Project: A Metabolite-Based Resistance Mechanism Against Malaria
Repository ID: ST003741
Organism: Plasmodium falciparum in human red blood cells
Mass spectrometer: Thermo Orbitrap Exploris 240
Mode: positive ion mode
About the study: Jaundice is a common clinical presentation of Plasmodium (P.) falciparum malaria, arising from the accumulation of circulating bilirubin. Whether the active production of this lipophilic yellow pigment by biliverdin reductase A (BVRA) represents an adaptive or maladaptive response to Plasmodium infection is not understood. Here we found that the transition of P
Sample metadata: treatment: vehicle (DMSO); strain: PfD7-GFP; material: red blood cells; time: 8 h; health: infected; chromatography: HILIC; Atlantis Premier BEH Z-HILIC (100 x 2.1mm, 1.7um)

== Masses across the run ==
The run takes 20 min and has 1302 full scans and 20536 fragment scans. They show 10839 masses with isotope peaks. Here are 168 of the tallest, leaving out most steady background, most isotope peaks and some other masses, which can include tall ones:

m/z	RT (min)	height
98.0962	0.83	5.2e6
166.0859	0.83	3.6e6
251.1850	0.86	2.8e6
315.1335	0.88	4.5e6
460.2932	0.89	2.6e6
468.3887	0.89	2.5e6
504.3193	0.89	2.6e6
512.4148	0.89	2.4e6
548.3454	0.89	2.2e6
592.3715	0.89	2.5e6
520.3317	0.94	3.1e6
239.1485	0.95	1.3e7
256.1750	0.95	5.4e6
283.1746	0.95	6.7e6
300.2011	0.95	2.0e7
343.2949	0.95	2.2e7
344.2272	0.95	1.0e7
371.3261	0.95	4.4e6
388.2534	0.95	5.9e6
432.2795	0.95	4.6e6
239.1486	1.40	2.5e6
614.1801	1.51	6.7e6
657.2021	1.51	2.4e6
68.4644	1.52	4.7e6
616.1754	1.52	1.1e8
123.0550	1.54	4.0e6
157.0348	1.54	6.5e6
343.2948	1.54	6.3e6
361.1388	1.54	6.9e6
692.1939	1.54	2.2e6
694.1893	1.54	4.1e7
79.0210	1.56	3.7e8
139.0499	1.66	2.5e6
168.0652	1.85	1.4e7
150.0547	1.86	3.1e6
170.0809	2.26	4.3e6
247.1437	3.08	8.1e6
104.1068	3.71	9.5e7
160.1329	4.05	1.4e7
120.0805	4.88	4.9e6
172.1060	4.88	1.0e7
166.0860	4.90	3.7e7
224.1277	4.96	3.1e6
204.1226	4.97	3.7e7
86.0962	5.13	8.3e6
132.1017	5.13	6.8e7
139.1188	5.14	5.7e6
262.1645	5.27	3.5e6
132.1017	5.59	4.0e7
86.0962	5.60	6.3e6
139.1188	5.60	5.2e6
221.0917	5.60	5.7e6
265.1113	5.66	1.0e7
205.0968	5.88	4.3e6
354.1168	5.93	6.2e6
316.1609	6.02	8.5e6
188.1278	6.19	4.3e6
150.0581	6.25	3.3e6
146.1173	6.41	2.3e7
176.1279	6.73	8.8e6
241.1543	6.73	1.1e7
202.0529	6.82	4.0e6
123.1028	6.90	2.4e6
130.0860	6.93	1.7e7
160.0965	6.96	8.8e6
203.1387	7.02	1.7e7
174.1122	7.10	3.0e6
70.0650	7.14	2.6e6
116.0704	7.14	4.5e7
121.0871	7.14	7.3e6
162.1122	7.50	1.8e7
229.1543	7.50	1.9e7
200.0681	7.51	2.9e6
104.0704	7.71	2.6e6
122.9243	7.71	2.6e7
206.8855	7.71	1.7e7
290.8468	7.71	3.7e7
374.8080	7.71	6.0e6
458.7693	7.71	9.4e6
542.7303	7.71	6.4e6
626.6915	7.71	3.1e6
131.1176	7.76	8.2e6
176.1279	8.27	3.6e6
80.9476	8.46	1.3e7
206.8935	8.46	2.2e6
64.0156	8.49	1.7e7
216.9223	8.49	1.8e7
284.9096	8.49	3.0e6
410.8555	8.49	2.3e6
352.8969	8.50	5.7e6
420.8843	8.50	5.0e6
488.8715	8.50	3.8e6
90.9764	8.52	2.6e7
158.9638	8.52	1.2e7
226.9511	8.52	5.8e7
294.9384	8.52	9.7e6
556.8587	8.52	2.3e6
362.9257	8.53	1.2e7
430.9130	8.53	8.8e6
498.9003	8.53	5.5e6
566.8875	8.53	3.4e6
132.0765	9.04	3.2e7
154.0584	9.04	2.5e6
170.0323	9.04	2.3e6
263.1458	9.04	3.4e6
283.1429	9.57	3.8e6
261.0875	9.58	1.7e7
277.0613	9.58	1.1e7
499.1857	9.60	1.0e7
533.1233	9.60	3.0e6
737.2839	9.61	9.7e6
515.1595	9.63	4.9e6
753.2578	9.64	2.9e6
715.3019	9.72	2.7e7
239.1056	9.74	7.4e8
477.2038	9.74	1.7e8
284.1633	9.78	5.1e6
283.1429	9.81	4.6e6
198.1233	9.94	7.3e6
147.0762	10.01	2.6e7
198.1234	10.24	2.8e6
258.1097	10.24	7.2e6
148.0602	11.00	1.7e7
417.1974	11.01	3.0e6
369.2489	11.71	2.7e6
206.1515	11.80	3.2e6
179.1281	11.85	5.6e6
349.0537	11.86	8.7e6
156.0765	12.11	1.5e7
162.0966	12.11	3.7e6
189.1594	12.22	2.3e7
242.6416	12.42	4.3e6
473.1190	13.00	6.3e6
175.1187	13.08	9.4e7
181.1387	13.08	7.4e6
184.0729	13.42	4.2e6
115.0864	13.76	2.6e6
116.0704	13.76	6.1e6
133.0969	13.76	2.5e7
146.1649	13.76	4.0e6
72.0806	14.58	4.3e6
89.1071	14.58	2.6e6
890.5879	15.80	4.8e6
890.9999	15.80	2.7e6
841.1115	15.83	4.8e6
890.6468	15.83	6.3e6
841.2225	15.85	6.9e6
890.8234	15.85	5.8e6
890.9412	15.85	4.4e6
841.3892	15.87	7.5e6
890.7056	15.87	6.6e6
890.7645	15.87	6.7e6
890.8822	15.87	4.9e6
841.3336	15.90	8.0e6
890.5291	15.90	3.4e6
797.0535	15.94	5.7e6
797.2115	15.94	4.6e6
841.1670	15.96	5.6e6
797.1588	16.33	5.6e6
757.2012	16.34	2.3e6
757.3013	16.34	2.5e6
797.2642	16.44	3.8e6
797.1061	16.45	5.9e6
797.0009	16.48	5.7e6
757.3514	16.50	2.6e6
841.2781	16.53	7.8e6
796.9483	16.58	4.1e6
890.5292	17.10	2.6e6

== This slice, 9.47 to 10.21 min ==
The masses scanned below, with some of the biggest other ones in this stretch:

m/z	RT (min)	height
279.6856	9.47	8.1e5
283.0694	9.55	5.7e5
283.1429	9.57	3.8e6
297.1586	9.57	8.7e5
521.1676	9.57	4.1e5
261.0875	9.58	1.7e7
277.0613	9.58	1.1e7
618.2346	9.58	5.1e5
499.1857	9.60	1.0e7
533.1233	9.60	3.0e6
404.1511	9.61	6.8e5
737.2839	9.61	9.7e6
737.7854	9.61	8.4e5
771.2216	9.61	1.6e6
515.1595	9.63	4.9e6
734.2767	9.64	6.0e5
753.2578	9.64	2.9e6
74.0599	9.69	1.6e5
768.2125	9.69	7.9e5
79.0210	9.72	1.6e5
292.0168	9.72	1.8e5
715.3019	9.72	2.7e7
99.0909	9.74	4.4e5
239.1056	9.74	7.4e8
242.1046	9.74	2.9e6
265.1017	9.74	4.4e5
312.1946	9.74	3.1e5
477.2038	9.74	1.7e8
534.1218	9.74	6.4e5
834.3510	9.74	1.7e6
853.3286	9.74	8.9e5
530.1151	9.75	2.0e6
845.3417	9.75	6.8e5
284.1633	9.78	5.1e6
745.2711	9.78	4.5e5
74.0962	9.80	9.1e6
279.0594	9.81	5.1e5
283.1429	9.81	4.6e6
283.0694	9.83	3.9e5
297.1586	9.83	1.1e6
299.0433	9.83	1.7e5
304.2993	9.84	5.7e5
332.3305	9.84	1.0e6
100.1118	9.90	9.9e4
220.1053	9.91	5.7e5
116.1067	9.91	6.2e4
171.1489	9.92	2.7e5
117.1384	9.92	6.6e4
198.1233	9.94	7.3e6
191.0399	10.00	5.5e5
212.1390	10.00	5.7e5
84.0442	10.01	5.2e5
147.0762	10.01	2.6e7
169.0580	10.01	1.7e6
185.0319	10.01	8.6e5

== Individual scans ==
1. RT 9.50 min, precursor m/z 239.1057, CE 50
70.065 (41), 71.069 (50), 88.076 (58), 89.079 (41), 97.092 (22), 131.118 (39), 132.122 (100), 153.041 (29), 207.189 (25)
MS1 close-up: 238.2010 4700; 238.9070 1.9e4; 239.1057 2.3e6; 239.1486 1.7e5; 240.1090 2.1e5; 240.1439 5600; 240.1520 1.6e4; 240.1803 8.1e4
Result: Ion formula C8H19N2O4S+; adduct and structure open.

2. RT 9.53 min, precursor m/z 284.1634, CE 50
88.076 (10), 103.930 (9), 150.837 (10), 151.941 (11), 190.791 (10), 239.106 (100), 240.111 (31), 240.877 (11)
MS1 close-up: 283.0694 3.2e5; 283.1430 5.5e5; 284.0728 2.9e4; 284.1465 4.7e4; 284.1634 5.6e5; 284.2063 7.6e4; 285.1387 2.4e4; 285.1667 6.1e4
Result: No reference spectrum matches. No formula scored well. Mass differences fit C2H7N to 239.106. Fragments with one fitting formula: 88.076 C4H10NO+.

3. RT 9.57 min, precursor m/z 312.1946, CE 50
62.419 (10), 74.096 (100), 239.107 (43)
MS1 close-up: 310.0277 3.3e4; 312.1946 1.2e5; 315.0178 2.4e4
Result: Best ion formula, uncertain: C20H26NO2+. A better scan would help confirm this. Confidence 0.88.
Chance of each structure for C20H25NO2 [M+H]+: 12% 4-(diethylamino)-2,2-diphenylbutanoic acid, CCN(CC)CCC(C(=O)O)(c1ccccc1)c1ccccc1; 88% something else
Fragment ions: 239.107 C16H15O2+ (C4H11N lost); 74.096 C4H12N+

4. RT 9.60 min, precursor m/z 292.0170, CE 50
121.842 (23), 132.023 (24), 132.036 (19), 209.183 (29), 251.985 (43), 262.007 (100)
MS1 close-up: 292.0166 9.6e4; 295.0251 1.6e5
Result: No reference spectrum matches. Ranked ion formulas (unconfirmed): C14H8ClFNO3+, score 0.10. Mass differences fit CH2O to 262.007.

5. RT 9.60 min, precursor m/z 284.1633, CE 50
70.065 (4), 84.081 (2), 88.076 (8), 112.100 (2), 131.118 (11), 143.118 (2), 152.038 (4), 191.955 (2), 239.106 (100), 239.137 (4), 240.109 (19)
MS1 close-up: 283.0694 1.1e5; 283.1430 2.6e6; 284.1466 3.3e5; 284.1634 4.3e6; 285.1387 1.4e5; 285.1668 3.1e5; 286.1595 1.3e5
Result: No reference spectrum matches. Ranked ion formulas (unconfirmed): C10H26N3O4S+, score 0.77; C18H22NO2+, score 0.23. Top candidate: [M+H]+ of C10H25N3O4S. Assuming C10H26N3O4S+: assigned ions: 239.106 C8H19N2O4S+, 152.038 C4H10NO3S+, 131.118 C6H15N2O+, 88.076 C4H10NO+, 70.065 C4H8N+. Mass differences fit C2H7N to 239.106.

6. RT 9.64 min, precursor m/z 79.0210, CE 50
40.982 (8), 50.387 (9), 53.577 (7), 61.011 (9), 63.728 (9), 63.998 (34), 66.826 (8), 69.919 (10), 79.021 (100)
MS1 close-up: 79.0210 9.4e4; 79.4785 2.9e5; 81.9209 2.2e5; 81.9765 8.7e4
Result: [M+H]+ of C2H6OS; probably Dimethyl sulfoxide, C[S+](C)[O-] or a near isomer. The spectrum may be mixed.

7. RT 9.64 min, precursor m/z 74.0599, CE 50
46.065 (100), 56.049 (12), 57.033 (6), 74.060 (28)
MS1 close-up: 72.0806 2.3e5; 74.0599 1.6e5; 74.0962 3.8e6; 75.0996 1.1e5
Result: Likely formula C3H7NO ([M+H]+, ion C3H8NO+). Confidence 0.98. The spectrum may be mixed.
Chance of each structure for C3H7NO [M+H]+: 49% Dimethylformamide, CN(C)C=O; 3% N-Methylacetamide, CNC(C)=O; 48% something else
Fragment ions: 74.060 C3H8NO+ precursor; 57.033 C3H5O+ (NH3 lost); 56.049 C3H6N+ (H2O lost); 46.065 C2H8N+ (CO lost)

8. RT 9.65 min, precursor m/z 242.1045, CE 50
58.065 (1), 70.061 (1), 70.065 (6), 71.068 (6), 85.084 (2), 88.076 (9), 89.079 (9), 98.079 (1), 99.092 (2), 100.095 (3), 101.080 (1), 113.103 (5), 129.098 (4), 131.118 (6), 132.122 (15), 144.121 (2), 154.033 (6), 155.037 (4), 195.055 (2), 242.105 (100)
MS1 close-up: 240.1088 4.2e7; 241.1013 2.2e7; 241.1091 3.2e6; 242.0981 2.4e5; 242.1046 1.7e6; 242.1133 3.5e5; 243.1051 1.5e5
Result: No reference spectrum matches. No formula scored well. Fragments with one fitting formula: 99.092 C5H11N2+, 88.076 C4H10NO+, 70.065 C4H8N+, 58.065 C3H8N+. Commonly read as 70.065 (proline immonium), though other structures fit.

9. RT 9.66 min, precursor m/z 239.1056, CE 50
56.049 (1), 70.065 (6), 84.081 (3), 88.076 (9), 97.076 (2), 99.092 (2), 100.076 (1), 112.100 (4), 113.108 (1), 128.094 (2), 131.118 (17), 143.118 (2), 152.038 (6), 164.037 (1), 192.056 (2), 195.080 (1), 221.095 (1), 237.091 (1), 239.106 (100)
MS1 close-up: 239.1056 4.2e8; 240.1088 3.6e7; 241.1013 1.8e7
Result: Level 2: 4-(2-Hydroxyethyl)-1-piperazineethanesulfonic acid | C8H18N2O4S | [M+H]+ | O=S(=O)([O-])CCN1CC[NH+](CCO)CC1 No standard was run, so an isomer is possible.
Fragment ions: 239.106 C8H19N2O4S+ precursor; 221.095 C8H17N2O3S+ (H2O lost); 195.080 C6H15N2O3S+ (C2H4O lost); 164.037 C5H10NO3S+ (C3H9NO lost); 152.038 C4H10NO3S+ (C4H9NO lost); 143.118 C7H15N2O+ (CH4O3S lost); 131.118 C6H15N2O+; 100.076 C5H10NO+; 99.092 C5H11N2+; 97.076 C5H9N2+; 88.076 C4H10NO+; 84.081 C5H10N+; 70.065 C4H8N+

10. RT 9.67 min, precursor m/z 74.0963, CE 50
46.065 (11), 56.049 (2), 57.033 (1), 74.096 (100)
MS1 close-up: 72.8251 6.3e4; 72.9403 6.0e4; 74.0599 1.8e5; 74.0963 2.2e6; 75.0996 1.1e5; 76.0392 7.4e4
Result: Ion formula C4H12N+; adduct and structure open. Confidence 1.00. Likely class: Organonitrogen compounds.
Fragment ions: 74.096 C4H12N+ precursor; 46.065 C2H8N+ (C2H4 lost)

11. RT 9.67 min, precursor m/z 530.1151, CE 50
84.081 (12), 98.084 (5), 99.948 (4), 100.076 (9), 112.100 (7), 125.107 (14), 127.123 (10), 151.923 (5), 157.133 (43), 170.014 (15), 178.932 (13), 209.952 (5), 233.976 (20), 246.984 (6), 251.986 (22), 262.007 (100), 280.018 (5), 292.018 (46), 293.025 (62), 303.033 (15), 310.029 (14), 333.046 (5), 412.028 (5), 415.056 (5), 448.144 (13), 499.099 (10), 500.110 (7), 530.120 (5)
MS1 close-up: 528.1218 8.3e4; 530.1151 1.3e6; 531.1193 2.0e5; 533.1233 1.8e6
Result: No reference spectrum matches. No formula scored well. Fragments with one fitting formula: 157.133 C8H17N2O+, 127.123 C7H15N2+, 125.107 C7H13N2+, 100.076 C5H10NO+, 84.081 C5H10N+.

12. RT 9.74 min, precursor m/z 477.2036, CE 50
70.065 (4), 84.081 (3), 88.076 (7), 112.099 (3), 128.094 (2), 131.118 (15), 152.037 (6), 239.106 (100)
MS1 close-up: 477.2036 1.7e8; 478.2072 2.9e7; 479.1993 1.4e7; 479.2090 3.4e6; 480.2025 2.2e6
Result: Comes out with scan 9, and together they fit one molecule, C8H18N2O4S, as [M+H]+ there and [2M+H]+ here. The ion is then C16H37N4O8S2+.
Fragment ions: 152.037 C4H10NO3S+; 131.118 C6H15N2O+; 88.076 C4H10NO+; 70.065 C4H8N+

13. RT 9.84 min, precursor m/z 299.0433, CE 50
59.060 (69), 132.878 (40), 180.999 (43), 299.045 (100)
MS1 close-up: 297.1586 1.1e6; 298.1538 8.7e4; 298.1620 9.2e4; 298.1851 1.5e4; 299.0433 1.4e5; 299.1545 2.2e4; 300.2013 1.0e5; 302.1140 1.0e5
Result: Ion formula C8H17KN2NaO4S+; adduct and structure open. This ion alone may not settle the call. Confidence 0.96.
Fragment ions: 299.045 C8H17KN2NaO4S+ precursor; 180.999 C3H7KN2NaO3+; 59.060 C2H7N2+

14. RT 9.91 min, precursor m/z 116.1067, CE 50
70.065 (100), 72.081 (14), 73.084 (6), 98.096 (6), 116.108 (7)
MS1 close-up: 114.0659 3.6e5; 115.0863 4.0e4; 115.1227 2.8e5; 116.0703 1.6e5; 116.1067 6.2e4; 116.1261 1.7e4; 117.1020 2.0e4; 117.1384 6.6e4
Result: Ion formula C6H14NO+; adduct and structure open. Confidence 1.00.
Fragment ions: 116.108 C6H14NO+ precursor; 98.096 C6H12N+ (H2O lost); 72.081 C4H10N+ (C2H4O lost); 70.065 C4H8N+ (C2H6O lost)

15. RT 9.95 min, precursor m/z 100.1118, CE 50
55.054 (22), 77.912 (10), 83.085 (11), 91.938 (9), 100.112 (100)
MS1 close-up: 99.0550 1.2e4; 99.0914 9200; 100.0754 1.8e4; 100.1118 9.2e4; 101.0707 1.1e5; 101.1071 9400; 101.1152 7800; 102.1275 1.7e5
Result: Ion formula C6H14N+; adduct and structure open. Confidence 1.00.
Fragment ions: 100.112 C6H14N+ precursor; 83.085 C6H11+ (NH3 lost); 55.054 C4H7+ (C2H7N lost)

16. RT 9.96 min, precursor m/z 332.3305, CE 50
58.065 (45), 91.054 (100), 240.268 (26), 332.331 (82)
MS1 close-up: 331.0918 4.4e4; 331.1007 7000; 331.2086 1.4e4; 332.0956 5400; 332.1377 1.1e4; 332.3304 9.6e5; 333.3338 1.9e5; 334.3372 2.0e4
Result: Ion formula C23H42N+; adduct and structure open. Confidence 1.00.
Fragment ions: 332.331 C23H42N+ precursor; 240.268 C16H34N+ (C7H8 lost); 91.054 C7H7+; 58.065 C3H8N+

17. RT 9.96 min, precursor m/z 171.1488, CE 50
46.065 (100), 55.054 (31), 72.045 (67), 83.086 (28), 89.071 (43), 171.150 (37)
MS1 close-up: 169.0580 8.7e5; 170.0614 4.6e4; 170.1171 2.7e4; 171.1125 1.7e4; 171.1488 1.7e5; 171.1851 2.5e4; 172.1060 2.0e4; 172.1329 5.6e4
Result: [M+H]+ of C9H18N2O: 3-Cyclohexyl-1,1-dimethylurea, CN(C)C(=O)NC1CCCCC1. Confidence 0.92.
Chance of each structure for C9H18N2O [M+H]+: 92% 3-Cyclohexyl-1,1-dimethylurea, CN(C)C(=O)NC1CCCCC1; 8% something else
Fragment ions: 171.150 C9H19N2O+ precursor; 89.071 C3H9N2O+ (C6H10 lost); 83.086 C6H11+ (*C1CCCCC1); 72.045 C3H6NO+ (C6H13N lost); 55.054 C4H7+; 46.065 C2H8N+

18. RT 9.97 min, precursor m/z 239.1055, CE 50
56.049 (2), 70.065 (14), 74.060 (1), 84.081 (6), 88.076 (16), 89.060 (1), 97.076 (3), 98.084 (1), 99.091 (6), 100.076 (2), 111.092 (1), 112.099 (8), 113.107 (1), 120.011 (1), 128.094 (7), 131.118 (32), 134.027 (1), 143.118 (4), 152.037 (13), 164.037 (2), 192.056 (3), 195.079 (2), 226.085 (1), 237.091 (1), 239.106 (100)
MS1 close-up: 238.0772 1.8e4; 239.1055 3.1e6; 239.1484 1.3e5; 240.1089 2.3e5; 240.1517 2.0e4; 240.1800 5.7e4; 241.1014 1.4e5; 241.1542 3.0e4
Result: Level 2: 4-(2-Hydroxyethyl)-1-piperazineethanesulfonic acid | C8H18N2O4S | [M+H]+ | C(CN1CC[NH+](CCO)CC1)S(=O)(=O)[O-].
Fragment ions: 239.106 C8H19N2O4S+ precursor; 195.079 C6H15N2O3S+ (C2H4O lost); 164.037 C5H10NO3S+ (C3H9NO lost); 152.037 C4H10NO3S+ (C4H9NO lost); 143.118 C7H15N2O+ (CH4O3S lost); 131.118 C6H15N2O+; 100.076 C5H10NO+; 99.091 C5H11N2+; 97.076 C5H9N2+; 88.076 C4H10NO+; 84.081 C5H10N+; 70.065 C4H8N+

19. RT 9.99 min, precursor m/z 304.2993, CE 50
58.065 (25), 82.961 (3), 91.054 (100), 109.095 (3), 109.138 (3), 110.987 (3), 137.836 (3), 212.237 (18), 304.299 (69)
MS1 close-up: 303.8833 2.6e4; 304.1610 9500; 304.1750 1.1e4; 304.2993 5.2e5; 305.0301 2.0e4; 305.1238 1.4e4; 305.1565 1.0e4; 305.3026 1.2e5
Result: Ion formula C21H38N+; adduct and structure open. Confidence 1.00.
Fragment ions: 304.299 C21H38N+ precursor; 212.237 C14H30N+ (C7H8 lost); 91.054 C7H7+; 58.065 C3H8N+

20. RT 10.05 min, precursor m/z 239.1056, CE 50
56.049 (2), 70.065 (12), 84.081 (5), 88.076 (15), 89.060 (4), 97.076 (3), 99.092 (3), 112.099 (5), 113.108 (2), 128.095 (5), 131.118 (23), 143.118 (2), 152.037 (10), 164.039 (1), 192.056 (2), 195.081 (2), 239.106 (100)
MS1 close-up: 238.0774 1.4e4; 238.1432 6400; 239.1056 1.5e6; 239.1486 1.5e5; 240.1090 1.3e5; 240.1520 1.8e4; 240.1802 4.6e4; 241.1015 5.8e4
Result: Level 2: 4-(2-Hydroxyethyl)-1-piperazineethanesulfonic acid | C8H18N2O4S | [M+H]+ | O=S(=O)([O-])CCN1CC[NH+](CCO)CC1.
Fragment ions: 239.106 C8H19N2O4S+ precursor; 152.037 C4H10NO3S+ (C4H9NO lost); 143.118 C7H15N2O+ (CH4O3S lost); 131.118 C6H15N2O+; 99.092 C5H11N2+; 97.076 C5H9N2+; 88.076 C4H10NO+; 84.081 C5H10N+; 70.065 C4H8N+

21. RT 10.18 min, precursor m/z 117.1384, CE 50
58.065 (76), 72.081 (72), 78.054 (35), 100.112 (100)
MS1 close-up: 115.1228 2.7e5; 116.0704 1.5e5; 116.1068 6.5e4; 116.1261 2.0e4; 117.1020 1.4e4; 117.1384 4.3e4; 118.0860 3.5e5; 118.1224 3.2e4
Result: Likely formula C6H16N2 ([M+H]+, ion C6H17N2+). Confidence 0.96. Likely class: Organonitrogen compounds.
Fragment ions: 100.112 C6H14N+ (NH3 lost); 72.081 C4H10N+ (C2H7N lost); 58.065 C3H8N+ (C3H9N lost)

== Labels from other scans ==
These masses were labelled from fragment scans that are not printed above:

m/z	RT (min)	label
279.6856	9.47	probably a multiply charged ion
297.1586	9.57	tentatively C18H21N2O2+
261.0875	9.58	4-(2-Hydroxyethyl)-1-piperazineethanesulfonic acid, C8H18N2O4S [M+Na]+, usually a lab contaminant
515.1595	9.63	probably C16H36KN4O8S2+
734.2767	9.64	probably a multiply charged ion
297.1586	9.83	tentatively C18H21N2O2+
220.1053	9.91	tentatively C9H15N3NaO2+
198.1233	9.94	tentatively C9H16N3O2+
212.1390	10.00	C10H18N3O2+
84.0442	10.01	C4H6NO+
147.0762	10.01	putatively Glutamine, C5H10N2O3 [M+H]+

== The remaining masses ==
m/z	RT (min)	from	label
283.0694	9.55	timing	probably [M+2Na-H]+ of the molecule that gives 261.0875 (C8H18N2O4S), usually a lab contaminant
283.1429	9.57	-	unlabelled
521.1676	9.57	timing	probably [M+2Na-H]+ of the molecule that gives 515.1595 (C16H36N4O8S2)
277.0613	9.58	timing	probably [M+K]+ of the molecule that gives 261.0875 (C8H18N2O4S), usually a lab contaminant
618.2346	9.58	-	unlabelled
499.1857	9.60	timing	probably [2M+Na]+ of the molecule that gives 261.0875 (C8H18N2O4S), usually a lab contaminant
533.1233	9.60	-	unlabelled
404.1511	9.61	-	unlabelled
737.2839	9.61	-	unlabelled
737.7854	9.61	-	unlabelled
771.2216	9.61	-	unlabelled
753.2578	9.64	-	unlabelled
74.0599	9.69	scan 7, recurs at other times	probably C3H7NO [M+H]+ (the spectrum may be mixed) (perhaps background, or a peak's tail)
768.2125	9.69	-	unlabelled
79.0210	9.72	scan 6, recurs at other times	likely Dimethyl sulfoxide or an isomer, C2H6OS [M+H]+ (the spectrum may be mixed), usually a lab contaminant (perhaps background, or a peak's tail)
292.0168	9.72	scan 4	unlabelled
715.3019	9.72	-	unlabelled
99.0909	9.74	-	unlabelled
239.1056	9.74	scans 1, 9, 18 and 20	putatively 4-(2-Hydroxyethyl)-1-piperazineethanesulfonic acid, C8H18N2O4S [M+H]+, usually a lab contaminant
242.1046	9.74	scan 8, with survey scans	probably an isotope peak of 239.1056
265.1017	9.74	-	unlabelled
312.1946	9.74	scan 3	tentatively C20H26NO2+
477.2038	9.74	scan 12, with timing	probably [2M+H]+ of the molecule that gives 239.1056 (C8H18N2O4S), usually a lab contaminant
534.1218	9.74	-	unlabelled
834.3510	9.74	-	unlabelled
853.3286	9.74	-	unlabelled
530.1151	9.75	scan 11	unlabelled
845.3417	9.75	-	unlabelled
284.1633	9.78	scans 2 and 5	unlabelled
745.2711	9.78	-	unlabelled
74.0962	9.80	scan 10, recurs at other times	C4H12N+ (perhaps background, or a peak's tail)
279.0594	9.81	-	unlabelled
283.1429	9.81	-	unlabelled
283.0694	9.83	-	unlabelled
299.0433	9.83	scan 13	probably C8H17KN2NaO4S+
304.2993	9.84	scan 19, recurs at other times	C21H38N+ (perhaps background, or a peak's tail)
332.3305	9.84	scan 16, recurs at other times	C23H42N+ (perhaps background, or a peak's tail)
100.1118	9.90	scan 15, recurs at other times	C6H14N+ (perhaps background, or a peak's tail)
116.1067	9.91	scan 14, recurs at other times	C6H14NO+ (perhaps background, or a peak's tail)
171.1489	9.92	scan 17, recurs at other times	3-Cyclohexyl-1,1-dimethylurea, C9H18N2O [M+H]+ (perhaps background, or a peak's tail)
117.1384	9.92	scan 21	probably C6H16N2 [M+H]+
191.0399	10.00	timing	probably [M+2Na-H]+ of the molecule that gives 147.0762 (putatively Glutamine)
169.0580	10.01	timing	probably [M+Na]+ of the molecule that gives 147.0762 (putatively Glutamine)
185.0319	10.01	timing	probably [M+K]+ of the molecule that gives 147.0762 (putatively Glutamine)

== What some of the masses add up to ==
- At 9.58 min, 4 masses probably come from one molecule, 4-(2-Hydroxyethyl)-1-piperazineethanesulfonic acid (C8H18N2O4S), usually a lab contaminant: 261.0875 [M+Na]+, 277.0613 [M+K]+, 283.0694 [M+2Na-H]+ and 499.1857 [2M+Na]+.
- At 9.63 min, 2 masses probably come from one molecule, C16H36N4O8S2: 515.1595 [M+K]+ and 521.1676 [M+2Na-H]+.
- At 9.74 min, 2 masses probably come from one molecule, putatively 4-(2-Hydroxyethyl)-1-piperazineethanesulfonic acid (C8H18N2O4S), usually a lab contaminant: 239.1056 [M+H]+ and 477.2038 [2M+H]+.
- At 10.01 min, 4 masses probably come from one molecule, putatively Glutamine (C5H10N2O3): 147.0762 [M+H]+, 169.0580 [M+Na]+, 185.0319 [M+K]+ and 191.0399 [M+2Na-H]+.